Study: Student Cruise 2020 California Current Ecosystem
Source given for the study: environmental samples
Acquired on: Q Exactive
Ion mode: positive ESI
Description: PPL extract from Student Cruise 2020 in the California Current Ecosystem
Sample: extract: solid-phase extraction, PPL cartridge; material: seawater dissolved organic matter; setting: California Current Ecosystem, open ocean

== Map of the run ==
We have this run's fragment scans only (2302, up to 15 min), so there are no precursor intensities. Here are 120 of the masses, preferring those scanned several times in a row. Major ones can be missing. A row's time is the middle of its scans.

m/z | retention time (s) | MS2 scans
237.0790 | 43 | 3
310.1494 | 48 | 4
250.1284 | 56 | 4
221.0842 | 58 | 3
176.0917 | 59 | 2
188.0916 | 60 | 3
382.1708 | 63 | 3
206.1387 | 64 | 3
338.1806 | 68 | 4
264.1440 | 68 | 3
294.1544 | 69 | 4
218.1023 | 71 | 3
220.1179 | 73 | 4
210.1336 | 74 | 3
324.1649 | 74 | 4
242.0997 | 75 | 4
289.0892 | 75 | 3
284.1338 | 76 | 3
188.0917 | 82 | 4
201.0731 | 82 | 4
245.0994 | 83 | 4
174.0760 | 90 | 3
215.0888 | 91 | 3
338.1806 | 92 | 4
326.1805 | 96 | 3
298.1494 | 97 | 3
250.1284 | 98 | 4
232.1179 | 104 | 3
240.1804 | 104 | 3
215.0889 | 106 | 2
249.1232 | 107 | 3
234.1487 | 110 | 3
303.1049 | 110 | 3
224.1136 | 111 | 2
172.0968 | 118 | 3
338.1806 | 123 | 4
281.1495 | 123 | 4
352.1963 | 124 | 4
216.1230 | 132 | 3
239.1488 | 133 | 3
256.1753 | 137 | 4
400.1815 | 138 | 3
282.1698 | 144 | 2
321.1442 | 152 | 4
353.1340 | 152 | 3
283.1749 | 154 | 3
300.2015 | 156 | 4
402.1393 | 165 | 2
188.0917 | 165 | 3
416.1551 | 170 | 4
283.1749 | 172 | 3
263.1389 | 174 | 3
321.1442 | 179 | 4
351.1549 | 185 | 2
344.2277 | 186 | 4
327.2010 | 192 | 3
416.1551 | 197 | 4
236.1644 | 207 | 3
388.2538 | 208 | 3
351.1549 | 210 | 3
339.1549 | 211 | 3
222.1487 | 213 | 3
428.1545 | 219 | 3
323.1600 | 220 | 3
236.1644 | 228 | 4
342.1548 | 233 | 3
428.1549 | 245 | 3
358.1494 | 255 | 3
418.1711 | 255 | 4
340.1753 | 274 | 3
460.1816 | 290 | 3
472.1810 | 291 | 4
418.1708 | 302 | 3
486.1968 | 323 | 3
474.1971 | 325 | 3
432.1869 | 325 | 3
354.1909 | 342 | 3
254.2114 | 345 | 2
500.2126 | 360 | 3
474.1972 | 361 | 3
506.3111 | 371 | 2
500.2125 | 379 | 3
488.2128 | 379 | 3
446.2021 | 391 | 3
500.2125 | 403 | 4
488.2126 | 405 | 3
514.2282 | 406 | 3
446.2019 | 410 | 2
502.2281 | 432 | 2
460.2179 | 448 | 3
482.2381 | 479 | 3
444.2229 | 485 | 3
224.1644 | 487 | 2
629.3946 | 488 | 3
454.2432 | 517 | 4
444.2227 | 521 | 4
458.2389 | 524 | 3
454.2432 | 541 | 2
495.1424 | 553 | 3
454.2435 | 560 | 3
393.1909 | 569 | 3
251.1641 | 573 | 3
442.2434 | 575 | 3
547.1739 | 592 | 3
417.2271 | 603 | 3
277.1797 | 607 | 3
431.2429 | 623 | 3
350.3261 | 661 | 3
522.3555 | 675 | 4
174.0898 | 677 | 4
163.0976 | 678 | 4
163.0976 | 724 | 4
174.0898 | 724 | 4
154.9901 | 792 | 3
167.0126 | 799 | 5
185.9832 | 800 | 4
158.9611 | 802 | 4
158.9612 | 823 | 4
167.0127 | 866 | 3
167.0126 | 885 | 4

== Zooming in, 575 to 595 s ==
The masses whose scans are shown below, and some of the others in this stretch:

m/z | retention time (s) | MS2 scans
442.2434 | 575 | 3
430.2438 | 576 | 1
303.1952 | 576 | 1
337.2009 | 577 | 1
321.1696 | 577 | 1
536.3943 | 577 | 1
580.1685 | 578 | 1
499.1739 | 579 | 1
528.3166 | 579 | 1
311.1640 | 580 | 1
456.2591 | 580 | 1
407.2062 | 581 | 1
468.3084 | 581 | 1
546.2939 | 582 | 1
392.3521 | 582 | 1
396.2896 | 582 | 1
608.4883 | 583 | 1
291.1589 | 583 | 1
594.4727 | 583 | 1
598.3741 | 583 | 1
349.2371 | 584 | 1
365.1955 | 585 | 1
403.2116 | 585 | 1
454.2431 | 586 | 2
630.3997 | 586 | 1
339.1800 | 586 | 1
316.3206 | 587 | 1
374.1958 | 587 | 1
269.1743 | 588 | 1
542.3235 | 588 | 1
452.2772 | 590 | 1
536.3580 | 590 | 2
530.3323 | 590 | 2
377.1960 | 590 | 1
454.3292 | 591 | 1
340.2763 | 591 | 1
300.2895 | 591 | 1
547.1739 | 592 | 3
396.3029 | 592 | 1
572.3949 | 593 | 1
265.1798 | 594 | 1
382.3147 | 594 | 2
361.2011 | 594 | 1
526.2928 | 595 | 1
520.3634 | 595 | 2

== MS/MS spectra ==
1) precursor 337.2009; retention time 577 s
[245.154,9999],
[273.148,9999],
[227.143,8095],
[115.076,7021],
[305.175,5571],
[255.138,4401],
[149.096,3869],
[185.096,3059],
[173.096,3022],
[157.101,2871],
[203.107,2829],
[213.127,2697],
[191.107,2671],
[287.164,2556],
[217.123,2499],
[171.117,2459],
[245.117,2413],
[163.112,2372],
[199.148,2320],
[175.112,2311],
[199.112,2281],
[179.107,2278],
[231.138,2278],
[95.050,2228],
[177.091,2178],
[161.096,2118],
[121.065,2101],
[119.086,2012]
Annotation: Composition C19H29O5+; not identified further.
Peaks: 95.050 = C6H7O+; 115.076 = C6H11O2+; 119.086 = C9H11+; 121.065 = C8H9O+; 149.096 = C10H13O+ (loss of C9H16O4); 157.101 = C12H13+ (loss of C7H16O5); 161.096 = C11H13O+ (loss of C8H16O4); 163.112 = C11H15O+ (loss of C8H14O4); 171.117 = C13H15+ (loss of C6H14O5); 173.096 = C12H13O+ (loss of C7H16O4); 175.112 = C12H15O+ (loss of C7H14O4); 177.091 = C11H13O2+ (loss of C8H16O3); 179.107 = C11H15O2+ (loss of C8H14O3); 185.096 = C13H13O+; 191.107 = C12H15O2+ (loss of C7H14O3); 199.148 = C15H19+ (loss of C4H10O5); 203.107 = C13H15O2+ (loss of C6H14O3); 217.123 = C14H17O2+ (loss of C5H12O3); 227.143 = C16H19O+; 245.154 = C16H21O2+ (loss of C3H8O3); 255.138 = C17H19O2+; 273.148 = C17H21O3+; 287.164 = C18H23O3+; 305.175 = C18H25O4+ (loss of CH4O)

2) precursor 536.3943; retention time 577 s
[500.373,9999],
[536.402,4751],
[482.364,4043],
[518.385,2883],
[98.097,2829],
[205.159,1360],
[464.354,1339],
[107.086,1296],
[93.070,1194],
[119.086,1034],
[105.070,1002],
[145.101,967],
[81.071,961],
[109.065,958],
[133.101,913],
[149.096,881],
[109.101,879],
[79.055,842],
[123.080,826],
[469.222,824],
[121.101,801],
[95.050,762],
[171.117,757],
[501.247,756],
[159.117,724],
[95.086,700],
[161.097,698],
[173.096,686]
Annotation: Likely formula C31H53NO6 ([M+H]+, ion C31H54NO6+).
Peaks: 79.055 = C6H7+; 81.071 = C6H9+; 93.070 = C7H9+; 95.050 = C6H7O+; 95.086 = C7H11+; 98.097 = C6H12N+; 105.070 = C8H9+; 107.086 = C8H11+; 109.065 = C7H9O+; 109.101 = C8H13+; 119.086 = C9H11+; 121.101 = C9H13+; 123.080 = C8H11O+; 133.101 = C10H13+; 145.101 = C11H13+; 149.096 = C10H13O+; 159.117 = C12H15+; 161.097 = C11H13O+; 171.117 = C13H15+; 173.096 = C12H13O+; 205.159 = C14H21O+; 464.354 = C31H46NO2+; 482.364 = C31H48NO3+ (loss of 3 H2O); 500.373 = C31H50NO4+ (loss of 2 H2O); 518.385 = C31H52NO5+ (loss of H2O); 536.402 = C31H54NO6+ precursor

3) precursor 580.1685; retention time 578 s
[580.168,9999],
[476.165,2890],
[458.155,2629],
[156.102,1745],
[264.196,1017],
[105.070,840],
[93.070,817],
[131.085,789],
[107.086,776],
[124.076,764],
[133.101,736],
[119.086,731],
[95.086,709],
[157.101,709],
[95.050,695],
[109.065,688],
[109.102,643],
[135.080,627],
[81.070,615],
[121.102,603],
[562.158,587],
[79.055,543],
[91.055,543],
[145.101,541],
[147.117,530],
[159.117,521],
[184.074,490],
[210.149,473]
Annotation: C25H26ClF3N7O4+ fits the precursor's mass; [M+H]+ of C25H25ClF3N7O4. Structure not assigned.
Peaks: 81.070 = C6H9+; 91.055 = C7H7+; 93.070 = C7H9+; 95.050 = C6H7O+; 95.086 = C7H11+; 105.070 = C8H9+; 107.086 = C8H11+; 109.102 = C8H13+; 121.102 = C9H13+; 124.076 = C7H10NO+; 131.085 = C10H11+; 133.101 = C10H13+; 135.080 = C9H11O+; 145.101 = C11H13+; 147.117 = C11H15+; 156.102 = C8H14NO2+; 159.117 = C12H15+; 562.158 = C25H24ClF3N7O3+ (loss of H2O); 580.168 = C25H26ClF3N7O4+ precursor

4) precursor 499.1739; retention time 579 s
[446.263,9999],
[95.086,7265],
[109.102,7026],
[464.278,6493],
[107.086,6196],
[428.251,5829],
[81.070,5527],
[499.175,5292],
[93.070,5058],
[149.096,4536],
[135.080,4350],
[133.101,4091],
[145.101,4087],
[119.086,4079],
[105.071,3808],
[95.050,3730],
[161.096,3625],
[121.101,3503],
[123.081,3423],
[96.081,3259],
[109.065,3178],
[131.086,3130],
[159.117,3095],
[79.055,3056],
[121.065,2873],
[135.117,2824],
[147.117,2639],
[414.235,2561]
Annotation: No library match. No formula scored well. By mass alone: 159.117 C12H15+, 147.117 C11H15+, 145.101 C11H13+, 135.117 C10H15+, 135.080 C9H11O+, 133.101 C10H13+, 131.086 C10H11+, 123.081 C8H11O+, 121.101 C9H13+, 121.065 C8H9O+, 119.086 C9H11+, 109.102 C8H13+, 109.065 C7H9O+, 107.086 C8H11+, 105.071 C8H9+, 96.081 C6H10N+, 95.086 C7H11+, 95.050 C6H7O+, 93.070 C7H9+, 81.070 C6H9+, 79.055 C6H7+.

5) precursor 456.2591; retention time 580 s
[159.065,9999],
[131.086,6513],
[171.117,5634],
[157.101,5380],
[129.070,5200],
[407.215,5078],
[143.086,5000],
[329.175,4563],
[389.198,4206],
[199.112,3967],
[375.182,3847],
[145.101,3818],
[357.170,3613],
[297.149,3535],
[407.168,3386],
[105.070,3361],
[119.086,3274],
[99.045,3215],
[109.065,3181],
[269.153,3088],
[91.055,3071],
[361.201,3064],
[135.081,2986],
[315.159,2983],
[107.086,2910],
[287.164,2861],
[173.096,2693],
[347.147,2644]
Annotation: Likely formula C23H34O8 ([M+NH4]+, ion C23H38NO8+).
Peaks: 91.055 = C7H7+; 99.045 = C5H7O2+; 105.070 = C8H9+; 107.086 = C8H11+; 109.065 = C7H9O+; 119.086 = C9H11+; 129.070 = C10H9+; 131.086 = C10H11+; 135.081 = C9H11O+; 143.086 = C11H11+; 145.101 = C11H13+; 157.101 = C12H13+; 159.065 = C7H11O4+; 171.117 = C13H15+; 173.096 = C12H13O+; 199.112 = C14H15O+; 329.175 = C20H25O4+; 357.170 = C21H25O5+; 375.182 = C21H27O6+; 389.198 = C22H29O6+

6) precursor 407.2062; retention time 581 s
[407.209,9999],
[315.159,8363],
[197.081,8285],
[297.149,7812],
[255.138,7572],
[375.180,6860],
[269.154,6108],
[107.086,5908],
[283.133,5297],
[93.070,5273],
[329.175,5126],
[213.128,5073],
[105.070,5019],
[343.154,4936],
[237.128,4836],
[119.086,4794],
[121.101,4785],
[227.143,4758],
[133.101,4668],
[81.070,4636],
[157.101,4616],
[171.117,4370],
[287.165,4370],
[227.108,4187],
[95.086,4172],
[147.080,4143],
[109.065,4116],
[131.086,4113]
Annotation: Likely formula C22H30O7 ([M+H]+, ion C22H31O7+).
Peaks: 81.070 = C6H9+; 93.070 = C7H9+; 95.086 = C7H11+; 105.070 = C8H9+; 107.086 = C8H11+; 109.065 = C7H9O+; 119.086 = C9H11+; 121.101 = C9H13+; 131.086 = C10H11+; 133.101 = C10H13+; 147.080 = C10H11O+; 157.101 = C12H13+; 171.117 = C13H15+; 197.081 = C10H13O4+; 213.128 = C15H17O+ (loss of C7H14O6); 227.108 = C15H15O2+ (loss of C7H16O5); 227.143 = C16H19O+ (loss of C6H12O6); 269.154 = C18H21O2+ (loss of C4H10O5); 287.165 = C18H23O3+ (loss of C4H8O4); 297.149 = C19H21O3+; 315.159 = C19H23O4+ (loss of C3H8O3); 329.175 = C20H25O4+ (loss of C2H6O3); 343.154 = C20H23O5+; 375.180 = C21H27O6+ (loss of CH4O); 407.209 = C22H31O7+ precursor

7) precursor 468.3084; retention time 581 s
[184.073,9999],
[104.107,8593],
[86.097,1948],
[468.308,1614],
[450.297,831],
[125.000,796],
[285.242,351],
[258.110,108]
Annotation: Level 3: LPC 14:0 | C22H46NO7P | [M+H]+.
Peaks: 86.097 = C5H12N+; 104.107 = C5H14NO+; 125.000 = C2H6O4P+; 184.073 = C5H15NO4P+; 468.308 = C22H47NO7P+ precursor

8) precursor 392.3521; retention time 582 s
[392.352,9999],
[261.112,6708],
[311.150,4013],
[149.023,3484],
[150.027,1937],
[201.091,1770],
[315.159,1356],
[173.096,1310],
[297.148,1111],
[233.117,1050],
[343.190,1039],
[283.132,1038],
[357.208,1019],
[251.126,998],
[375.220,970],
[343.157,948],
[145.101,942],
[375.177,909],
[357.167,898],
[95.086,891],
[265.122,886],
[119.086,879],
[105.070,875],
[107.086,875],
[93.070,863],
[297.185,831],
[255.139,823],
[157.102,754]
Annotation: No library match. No formula scored well. By mass alone: 157.102 C12H13+, 119.086 C9H11+, 107.086 C8H11+, 105.070 C8H9+, 95.086 C7H11+, 93.070 C7H9+.

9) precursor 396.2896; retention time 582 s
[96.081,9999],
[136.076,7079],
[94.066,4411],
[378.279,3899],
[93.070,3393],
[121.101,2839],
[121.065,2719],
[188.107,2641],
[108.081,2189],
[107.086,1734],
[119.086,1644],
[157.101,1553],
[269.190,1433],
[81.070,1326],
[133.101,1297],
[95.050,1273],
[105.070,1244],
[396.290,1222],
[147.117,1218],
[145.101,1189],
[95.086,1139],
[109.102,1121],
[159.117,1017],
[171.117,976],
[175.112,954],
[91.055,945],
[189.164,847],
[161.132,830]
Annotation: Composition C26H38NO2+; not identified further.
Peaks: 81.070 = C6H9+; 91.055 = C7H7+; 93.070 = C7H9+; 94.066 = C6H8N+; 95.050 = C6H7O+; 95.086 = C7H11+; 96.081 = C6H10N+; 105.070 = C8H9+; 107.086 = C8H11+; 108.081 = C7H10N+; 109.102 = C8H13+; 119.086 = C9H11+; 121.065 = C8H9O+; 121.101 = C9H13+; 133.101 = C10H13+; 136.076 = C8H10NO+; 145.101 = C11H13+; 147.117 = C11H15+; 157.101 = C12H13+; 159.117 = C12H15+; 161.132 = C12H17+; 171.117 = C13H15+; 175.112 = C12H15O+; 188.107 = C12H14NO+; 189.164 = C14H21+; 269.190 = C19H25O+ (loss of C7H13NO); 396.290 = C26H38NO2+ precursor

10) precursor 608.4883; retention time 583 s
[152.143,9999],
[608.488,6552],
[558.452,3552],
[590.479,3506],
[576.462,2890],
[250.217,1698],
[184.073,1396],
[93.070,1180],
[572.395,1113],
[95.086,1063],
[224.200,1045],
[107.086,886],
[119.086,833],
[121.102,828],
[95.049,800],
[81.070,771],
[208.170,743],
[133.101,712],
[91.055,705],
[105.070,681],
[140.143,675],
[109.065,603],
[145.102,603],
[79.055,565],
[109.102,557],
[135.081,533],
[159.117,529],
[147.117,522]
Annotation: Tentative composition C36H66NO6+.
Peaks: 79.055 = C6H7+; 81.070 = C6H9+; 91.055 = C7H7+; 93.070 = C7H9+; 95.049 = C6H7O+; 95.086 = C7H11+; 105.070 = C8H9+; 107.086 = C8H11+; 109.065 = C7H9O+; 109.102 = C8H13+; 119.086 = C9H11+; 121.102 = C9H13+; 133.101 = C10H13+; 135.081 = C9H11O+; 140.143 = C9H18N+; 145.102 = C11H13+; 147.117 = C11H15+; 152.143 = C10H18N+; 159.117 = C12H15+; 208.170 = C13H22NO+; 250.217 = C16H28NO+; 558.452 = C35H60NO4+; 590.479 = C36H64NO5+ (loss of H2O); 608.488 = C36H66NO6+ precursor

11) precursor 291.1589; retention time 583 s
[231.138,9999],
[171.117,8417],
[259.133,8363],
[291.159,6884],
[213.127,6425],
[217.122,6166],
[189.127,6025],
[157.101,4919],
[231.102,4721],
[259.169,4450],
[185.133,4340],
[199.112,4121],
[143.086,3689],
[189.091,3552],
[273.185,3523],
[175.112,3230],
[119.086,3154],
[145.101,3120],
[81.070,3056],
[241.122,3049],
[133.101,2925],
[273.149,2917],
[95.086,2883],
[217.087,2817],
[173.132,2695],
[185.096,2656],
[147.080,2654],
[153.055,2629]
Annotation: Composition C17H23O4+; not identified further.
Peaks: 81.070 = C6H9+; 95.086 = C7H11+ (loss of C10H12O4); 119.086 = C9H11+ (loss of C8H12O4); 133.101 = C10H13+ (loss of C7H10O4); 143.086 = C11H11+ (loss of C6H12O4); 145.101 = C11H13+ (loss of C6H10O4); 147.080 = C10H11O+ (loss of C7H12O3); 153.055 = C8H9O3+ (loss of C9H14O); 157.101 = C12H13+ (loss of C5H10O4); 171.117 = C13H15+ (loss of C4H8O4); 173.132 = C13H17+ (loss of C4H6O4); 175.112 = C12H15O+ (loss of C5H8O3); 185.096 = C13H13O+ (loss of C4H10O3); 185.133 = C14H17+ (loss of C3H6O4); 189.091 = C12H13O2+ (loss of C5H10O2); 189.127 = C13H17O+ (loss of C4H6O3); 199.112 = C14H15O+ (loss of C3H8O3); 213.127 = C15H17O+ (loss of C2H6O3); 217.087 = C13H13O3+ (loss of C4H10O); 217.122 = C14H17O2+ (loss of C3H6O2); 231.102 = C14H15O3+ (loss of C3H8O); 231.138 = C15H19O2+ (loss of C2H4O2); 259.133 = C16H19O3+ (loss of CH4O); 273.149 = C17H21O3+ (loss of H2O); 291.159 = C17H23O4+ precursor

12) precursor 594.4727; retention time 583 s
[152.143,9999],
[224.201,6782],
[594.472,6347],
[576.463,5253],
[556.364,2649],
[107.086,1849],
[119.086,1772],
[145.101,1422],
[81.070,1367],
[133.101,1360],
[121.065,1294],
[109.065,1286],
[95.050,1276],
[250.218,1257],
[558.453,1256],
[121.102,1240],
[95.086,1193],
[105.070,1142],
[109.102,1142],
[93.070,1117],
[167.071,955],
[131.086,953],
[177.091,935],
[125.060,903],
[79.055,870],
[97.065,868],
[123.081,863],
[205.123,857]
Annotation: Composition C35H64NO6+; not identified further.
Peaks: 79.055 = C6H7+; 81.070 = C6H9+; 93.070 = C7H9+; 95.050 = C6H7O+; 95.086 = C7H11+; 97.065 = C6H9O+; 105.070 = C8H9+; 107.086 = C8H11+; 109.065 = C7H9O+; 109.102 = C8H13+; 119.086 = C9H11+; 121.065 = C8H9O+; 121.102 = C9H13+; 123.081 = C8H11O+; 125.060 = C7H9O2+; 131.086 = C10H11+; 133.101 = C10H13+; 145.101 = C11H13+; 152.143 = C10H18N+; 167.071 = C9H11O3+; 177.091 = C11H13O2+; 205.123 = C13H17O2+; 224.201 = C14H26NO+; 250.218 = C16H28NO+; 558.453 = C35H60NO4+ (loss of 2 H2O); 576.463 = C35H62NO5+ (loss of H2O); 594.472 = C35H64NO6+ precursor

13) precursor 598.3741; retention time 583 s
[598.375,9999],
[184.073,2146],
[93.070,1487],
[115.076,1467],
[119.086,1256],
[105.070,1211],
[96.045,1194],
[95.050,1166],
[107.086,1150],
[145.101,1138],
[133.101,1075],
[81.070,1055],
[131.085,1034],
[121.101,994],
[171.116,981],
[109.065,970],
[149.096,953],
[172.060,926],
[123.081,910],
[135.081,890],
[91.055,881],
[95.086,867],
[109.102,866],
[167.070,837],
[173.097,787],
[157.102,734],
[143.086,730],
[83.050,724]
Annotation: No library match. Formula candidates: C35H52NO7+ 0.62. Assuming C35H52NO7+: fragment formulas: 173.097 C12H13O+, 172.060 C7H10NO4+, 171.116 C13H15+, 167.070 C9H11O3+, 157.102 C12H13+, 149.096 C10H13O+, 145.101 C11H13+, 143.086 C11H11+, 135.081 C9H11O+, 133.101 C10H13+, 131.085 C10H11+, 123.081 C8H11O+, 121.101 C9H13+, 119.086 C9H11+, 115.076 C6H11O2+, 109.102 C8H13+, 109.065 C7H9O+, 107.086 C8H11+, 105.070 C8H9+, 96.045 C5H6NO+, 95.086 C7H11+, 95.050 C6H7O+, 93.070 C7H9+, 91.055 C7H7+, 83.050 C5H7O+, 81.070 C6H9+.

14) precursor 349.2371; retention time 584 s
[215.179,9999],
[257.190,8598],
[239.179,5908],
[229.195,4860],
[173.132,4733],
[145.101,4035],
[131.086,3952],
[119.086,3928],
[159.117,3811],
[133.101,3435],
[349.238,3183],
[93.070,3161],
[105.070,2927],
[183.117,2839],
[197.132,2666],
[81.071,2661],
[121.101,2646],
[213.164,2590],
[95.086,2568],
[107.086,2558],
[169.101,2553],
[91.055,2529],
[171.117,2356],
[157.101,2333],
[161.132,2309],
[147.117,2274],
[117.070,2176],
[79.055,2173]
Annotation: Composition C21H33O4+; not identified further.
Peaks: 79.055 = C6H7+; 81.071 = C6H9+; 91.055 = C7H7+; 93.070 = C7H9+; 95.086 = C7H11+; 105.070 = C8H9+; 107.086 = C8H11+; 117.070 = C9H9+; 119.086 = C9H11+; 121.101 = C9H13+; 131.086 = C10H11+; 133.101 = C10H13+; 145.101 = C11H13+; 147.117 = C11H15+; 157.101 = C12H13+ (loss of C9H20O4); 159.117 = C12H15+ (loss of C9H18O4); 161.132 = C12H17+ (loss of C9H16O4); 169.101 = C13H13+; 171.117 = C13H15+ (loss of C8H18O4); 173.132 = C13H17+ (loss of C8H16O4); 183.117 = C14H15+; 213.164 = C16H21+ (loss of C5H12O4); 215.179 = C16H23+ (loss of C5H10O4); 229.195 = C17H25+ (loss of C4H8O4); 239.179 = C18H23+; 257.190 = C18H25O+ (loss of C3H8O3); 349.238 = C21H33O4+ precursor

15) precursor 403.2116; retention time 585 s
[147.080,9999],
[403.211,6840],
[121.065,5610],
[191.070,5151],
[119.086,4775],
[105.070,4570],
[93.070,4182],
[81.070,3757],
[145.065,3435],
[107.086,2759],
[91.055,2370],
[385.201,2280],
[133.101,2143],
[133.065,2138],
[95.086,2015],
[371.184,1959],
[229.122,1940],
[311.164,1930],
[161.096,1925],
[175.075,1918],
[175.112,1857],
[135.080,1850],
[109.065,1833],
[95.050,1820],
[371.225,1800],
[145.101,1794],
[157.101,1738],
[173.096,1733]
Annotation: Likely formula C23H30O6 ([M+H]+, ion C23H31O6+).
Peaks: 81.070 = C6H9+; 91.055 = C7H7+; 93.070 = C7H9+; 95.050 = C6H7O+; 95.086 = C7H11+; 105.070 = C8H9+; 107.086 = C8H11+; 109.065 = C7H9O+; 119.086 = C9H11+; 121.065 = C8H9O+; 133.065 = C9H9O+; 133.101 = C10H13+; 135.080 = C9H11O+; 145.065 = C10H9O+; 145.101 = C11H13+; 147.080 = C10H11O+; 157.101 = C12H13+; 161.096 = C11H13O+; 173.096 = C12H13O+; 175.075 = C11H11O2+; 175.112 = C12H15O+; 191.070 = C11H11O3+; 311.164 = C20H23O3+ (loss of C3H8O3); 385.201 = C23H29O5+ (loss of H2O); 403.211 = C23H31O6+ precursor

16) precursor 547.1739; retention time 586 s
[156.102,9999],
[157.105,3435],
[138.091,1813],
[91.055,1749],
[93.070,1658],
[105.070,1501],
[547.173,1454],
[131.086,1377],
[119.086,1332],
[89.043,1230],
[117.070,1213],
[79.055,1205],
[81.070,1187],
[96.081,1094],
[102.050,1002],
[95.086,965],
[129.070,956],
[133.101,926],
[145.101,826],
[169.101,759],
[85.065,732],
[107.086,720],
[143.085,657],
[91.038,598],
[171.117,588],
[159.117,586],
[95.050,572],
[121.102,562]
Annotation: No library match. Formula candidates: C26H31N2O9S+ 0.34. By mass alone: 159.117 C12H15+, 156.102 C8H14NO2+, 145.101 C11H13+, 143.085 C11H11+, 138.091 C8H12NO+, 133.101 C10H13+, 131.086 C10H11+, 129.070 C10H9+, 121.102 C9H13+, 119.086 C9H11+, 117.070 C9H9+, 107.086 C8H11+, 105.070 C8H9+, 96.081 C6H10N+, 95.086 C7H11+, 95.050 C6H7O+, 93.070 C7H9+, 91.055 C7H7+, 85.065 C5H9O+, 81.070 C6H9+, 79.055 C6H7+. Often a marker: 91.055 (benzyl or tropylium); isomers are possible.

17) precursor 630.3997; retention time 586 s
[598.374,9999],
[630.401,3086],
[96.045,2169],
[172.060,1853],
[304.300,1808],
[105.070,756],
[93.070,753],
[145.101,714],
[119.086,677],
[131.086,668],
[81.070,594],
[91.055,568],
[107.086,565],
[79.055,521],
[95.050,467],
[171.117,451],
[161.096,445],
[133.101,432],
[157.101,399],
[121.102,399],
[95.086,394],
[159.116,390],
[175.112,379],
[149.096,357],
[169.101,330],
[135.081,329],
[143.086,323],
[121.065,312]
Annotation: Tentative composition C36H56NO8+.
Peaks: 79.055 = C6H7+; 81.070 = C6H9+; 91.055 = C7H7+; 93.070 = C7H9+; 95.050 = C6H7O+; 96.045 = C5H6NO+; 105.070 = C8H9+; 107.086 = C8H11+; 119.086 = C9H11+; 131.086 = C10H11+; 133.101 = C10H13+; 145.101 = C11H13+; 161.096 = C11H13O+; 171.117 = C13H15+; 172.060 = C7H10NO4+; 304.300 = C21H38N+; 598.374 = C35H52NO7+ (loss of CH4O); 630.401 = C36H56NO8+ precursor

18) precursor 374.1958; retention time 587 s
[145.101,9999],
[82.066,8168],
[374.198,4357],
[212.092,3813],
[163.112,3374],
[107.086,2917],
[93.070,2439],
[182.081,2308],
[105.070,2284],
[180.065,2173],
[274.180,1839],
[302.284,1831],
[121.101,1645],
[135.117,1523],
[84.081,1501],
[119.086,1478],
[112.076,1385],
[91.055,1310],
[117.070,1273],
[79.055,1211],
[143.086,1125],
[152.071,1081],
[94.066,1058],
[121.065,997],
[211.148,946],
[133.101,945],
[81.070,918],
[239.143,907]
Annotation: Composition C21H28NO5+; not identified further.
Peaks: 79.055 = C6H7+; 81.070 = C6H9+; 82.066 = C5H8N+; 84.081 = C5H10N+; 91.055 = C7H7+; 93.070 = C7H9+; 94.066 = C6H8N+; 105.070 = C8H9+; 107.086 = C8H11+; 112.076 = C6H10NO+; 117.070 = C9H9+; 119.086 = C9H11+; 121.065 = C8H9O+; 121.101 = C9H13+; 133.101 = C10H13+; 135.117 = C10H15+; 143.086 = C11H11+; 145.101 = C11H13+; 152.071 = C8H10NO2+; 163.112 = C11H15O+; 180.065 = C9H10NO3+ (loss of C12H18O2); 182.081 = C9H12NO3+ (loss of C12H16O2); 211.148 = C16H19+ (loss of C5H9NO5); 212.092 = C10H14NO4+ (loss of C11H14O); 239.143 = C17H19O+ (loss of C4H9NO4); 274.180 = C17H24NO2+ (loss of C4H4O3); 374.198 = C21H28NO5+ precursor

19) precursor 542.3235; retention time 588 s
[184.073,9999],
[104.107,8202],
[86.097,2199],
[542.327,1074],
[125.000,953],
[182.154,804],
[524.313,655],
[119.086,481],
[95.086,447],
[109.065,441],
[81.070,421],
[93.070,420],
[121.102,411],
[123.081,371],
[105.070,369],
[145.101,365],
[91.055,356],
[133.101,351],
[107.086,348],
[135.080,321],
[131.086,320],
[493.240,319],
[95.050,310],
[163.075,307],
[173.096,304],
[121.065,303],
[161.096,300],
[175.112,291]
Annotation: [M+H]+ of LPC 20:5, C28H48NO7P (rule-based lipid annotation).
Peaks: 81.070 = C6H9+; 86.097 = C5H12N+; 93.070 = C7H9+; 95.086 = C7H11+; 104.107 = C5H14NO+; 109.065 = C7H9O+; 119.086 = C9H11+; 121.102 = C9H13+; 125.000 = C2H6O4P+; 182.154 = C11H20NO+; 184.073 = C5H15NO4P+; 542.327 = C28H49NO7P+ precursor

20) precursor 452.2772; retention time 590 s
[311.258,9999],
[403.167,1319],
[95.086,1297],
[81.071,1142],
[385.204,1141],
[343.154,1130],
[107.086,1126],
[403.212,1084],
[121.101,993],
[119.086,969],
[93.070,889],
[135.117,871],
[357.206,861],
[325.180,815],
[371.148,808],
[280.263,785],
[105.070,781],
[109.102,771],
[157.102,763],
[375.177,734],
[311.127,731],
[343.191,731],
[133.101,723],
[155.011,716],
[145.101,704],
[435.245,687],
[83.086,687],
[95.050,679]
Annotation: [M+H]+ of LPE 16:1, C21H42NO7P (rule-based lipid annotation).
Peaks: 81.071 = C6H9+; 83.086 = C6H11+; 93.070 = C7H9+; 95.050 = C6H7O+; 95.086 = C7H11+; 105.070 = C8H9+; 107.086 = C8H11+; 109.102 = C8H13+; 119.086 = C9H11+; 121.101 = C9H13+; 133.101 = C10H13+; 135.117 = C10H15+; 145.101 = C11H13+; 155.011 = C3H8O5P+; 157.102 = C12H13+; 311.127 = C12H24O7P+ (loss of C9H19N); 311.258 = C19H35O3+ (loss of C2H8NO4P)

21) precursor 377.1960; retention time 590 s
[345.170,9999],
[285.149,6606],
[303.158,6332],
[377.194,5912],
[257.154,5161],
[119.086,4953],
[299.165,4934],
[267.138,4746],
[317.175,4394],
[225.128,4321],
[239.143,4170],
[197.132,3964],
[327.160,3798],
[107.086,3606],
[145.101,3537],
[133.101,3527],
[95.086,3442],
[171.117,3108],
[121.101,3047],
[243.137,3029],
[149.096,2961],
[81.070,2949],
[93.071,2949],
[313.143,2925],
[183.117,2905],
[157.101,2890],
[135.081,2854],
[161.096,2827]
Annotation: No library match. No formula scored well. Losses from the precursor: CH4O to 345.170, C2H4O2 to 317.175, C6H12O6 to 197.132. By mass alone: 157.101 C12H13+, 145.101 C11H13+, 135.081 C9H11O+, 133.101 C10H13+, 121.101 C9H13+, 119.086 C9H11+, 107.086 C8H11+, 95.086 C7H11+, 93.071 C7H9+, 81.070 C6H9+.

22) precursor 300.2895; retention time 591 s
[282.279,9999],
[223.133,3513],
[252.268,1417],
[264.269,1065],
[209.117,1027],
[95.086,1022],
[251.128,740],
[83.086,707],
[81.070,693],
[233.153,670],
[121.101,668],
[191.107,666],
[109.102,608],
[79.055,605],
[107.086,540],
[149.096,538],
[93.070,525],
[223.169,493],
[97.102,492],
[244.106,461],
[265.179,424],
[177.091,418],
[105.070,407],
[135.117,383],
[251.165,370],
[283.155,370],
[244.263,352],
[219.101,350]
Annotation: Composition C18H38NO2+; not identified further.
Peaks: 79.055 = C6H7+; 81.070 = C6H9+; 83.086 = C6H11+; 93.070 = C7H9+; 95.086 = C7H11+; 97.102 = C7H13+; 105.070 = C8H9+; 107.086 = C8H11+; 109.102 = C8H13+; 121.101 = C9H13+; 252.268 = C17H34N+ (loss of CH4O2); 264.269 = C18H34N+ (loss of 2 H2O); 282.279 = C18H36NO+ (loss of H2O)

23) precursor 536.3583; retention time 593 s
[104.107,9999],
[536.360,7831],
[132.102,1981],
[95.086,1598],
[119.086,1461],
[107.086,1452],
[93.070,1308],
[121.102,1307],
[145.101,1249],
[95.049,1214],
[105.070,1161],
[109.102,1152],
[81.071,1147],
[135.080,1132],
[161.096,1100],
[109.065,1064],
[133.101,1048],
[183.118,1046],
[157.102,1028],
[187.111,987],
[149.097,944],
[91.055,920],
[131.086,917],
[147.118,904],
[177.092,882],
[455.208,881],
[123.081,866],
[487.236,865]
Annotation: Tentative composition C30H50NO7+.
Peaks: 81.071 = C6H9+; 91.055 = C7H7+; 93.070 = C7H9+; 95.049 = C6H7O+; 95.086 = C7H11+; 104.107 = C5H14NO+; 105.070 = C8H9+; 107.086 = C8H11+; 109.065 = C7H9O+; 109.102 = C8H13+; 119.086 = C9H11+; 121.102 = C9H13+; 123.081 = C8H11O+; 131.086 = C10H11+; 132.102 = C6H14NO2+; 133.101 = C10H13+; 135.080 = C9H11O+; 145.101 = C11H13+; 147.118 = C11H15+; 149.097 = C10H13O+; 157.102 = C12H13+; 161.096 = C11H13O+; 177.092 = C11H13O2+; 183.118 = C14H15+; 187.111 = C13H15O+; 536.360 = C30H50NO7+ precursor

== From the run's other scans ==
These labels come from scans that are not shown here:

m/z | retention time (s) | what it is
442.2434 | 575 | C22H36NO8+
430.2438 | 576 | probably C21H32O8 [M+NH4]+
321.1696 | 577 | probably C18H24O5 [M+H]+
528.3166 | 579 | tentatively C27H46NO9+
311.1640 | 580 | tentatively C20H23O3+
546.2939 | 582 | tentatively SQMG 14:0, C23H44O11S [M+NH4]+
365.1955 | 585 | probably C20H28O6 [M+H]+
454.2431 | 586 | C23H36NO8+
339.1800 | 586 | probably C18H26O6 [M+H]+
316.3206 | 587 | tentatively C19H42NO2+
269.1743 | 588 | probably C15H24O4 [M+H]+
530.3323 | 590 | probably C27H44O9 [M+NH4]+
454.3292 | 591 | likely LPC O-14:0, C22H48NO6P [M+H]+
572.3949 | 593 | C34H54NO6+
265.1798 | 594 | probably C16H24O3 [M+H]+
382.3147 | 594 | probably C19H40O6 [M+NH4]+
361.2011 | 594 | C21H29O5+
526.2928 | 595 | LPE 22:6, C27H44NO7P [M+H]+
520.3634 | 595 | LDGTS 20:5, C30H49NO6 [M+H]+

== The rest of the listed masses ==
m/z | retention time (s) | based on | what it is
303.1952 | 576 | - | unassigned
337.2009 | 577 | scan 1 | C19H29O5+
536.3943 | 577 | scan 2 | probably C31H53NO6 [M+H]+
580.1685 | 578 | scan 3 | probably C25H25ClF3N7O4 [M+H]+
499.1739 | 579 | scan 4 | unassigned
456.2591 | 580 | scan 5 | probably C23H34O8 [M+NH4]+
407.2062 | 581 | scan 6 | probably C22H30O7 [M+H]+
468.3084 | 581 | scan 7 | LPC 14:0, C22H46NO7P [M+H]+
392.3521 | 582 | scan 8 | unassigned
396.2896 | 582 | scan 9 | C26H38NO2+
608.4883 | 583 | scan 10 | tentatively C36H66NO6+
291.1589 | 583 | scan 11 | C17H23O4+
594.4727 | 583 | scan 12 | C35H64NO6+
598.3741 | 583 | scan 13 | unassigned
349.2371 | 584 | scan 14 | C21H33O4+
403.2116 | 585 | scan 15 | probably C23H30O6 [M+H]+
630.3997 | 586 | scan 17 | tentatively C36H56NO8+
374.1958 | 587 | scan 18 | C21H28NO5+
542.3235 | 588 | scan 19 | LPC 20:5, C28H48NO7P [M+H]+
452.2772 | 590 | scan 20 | LPE 16:1, C21H42NO7P [M+H]+
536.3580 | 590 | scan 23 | tentatively C30H50NO7+
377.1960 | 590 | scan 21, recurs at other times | unassigned (perhaps background, or a peak's tail)
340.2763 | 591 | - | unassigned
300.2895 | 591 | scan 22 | C18H38NO2+
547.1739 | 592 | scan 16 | unassigned
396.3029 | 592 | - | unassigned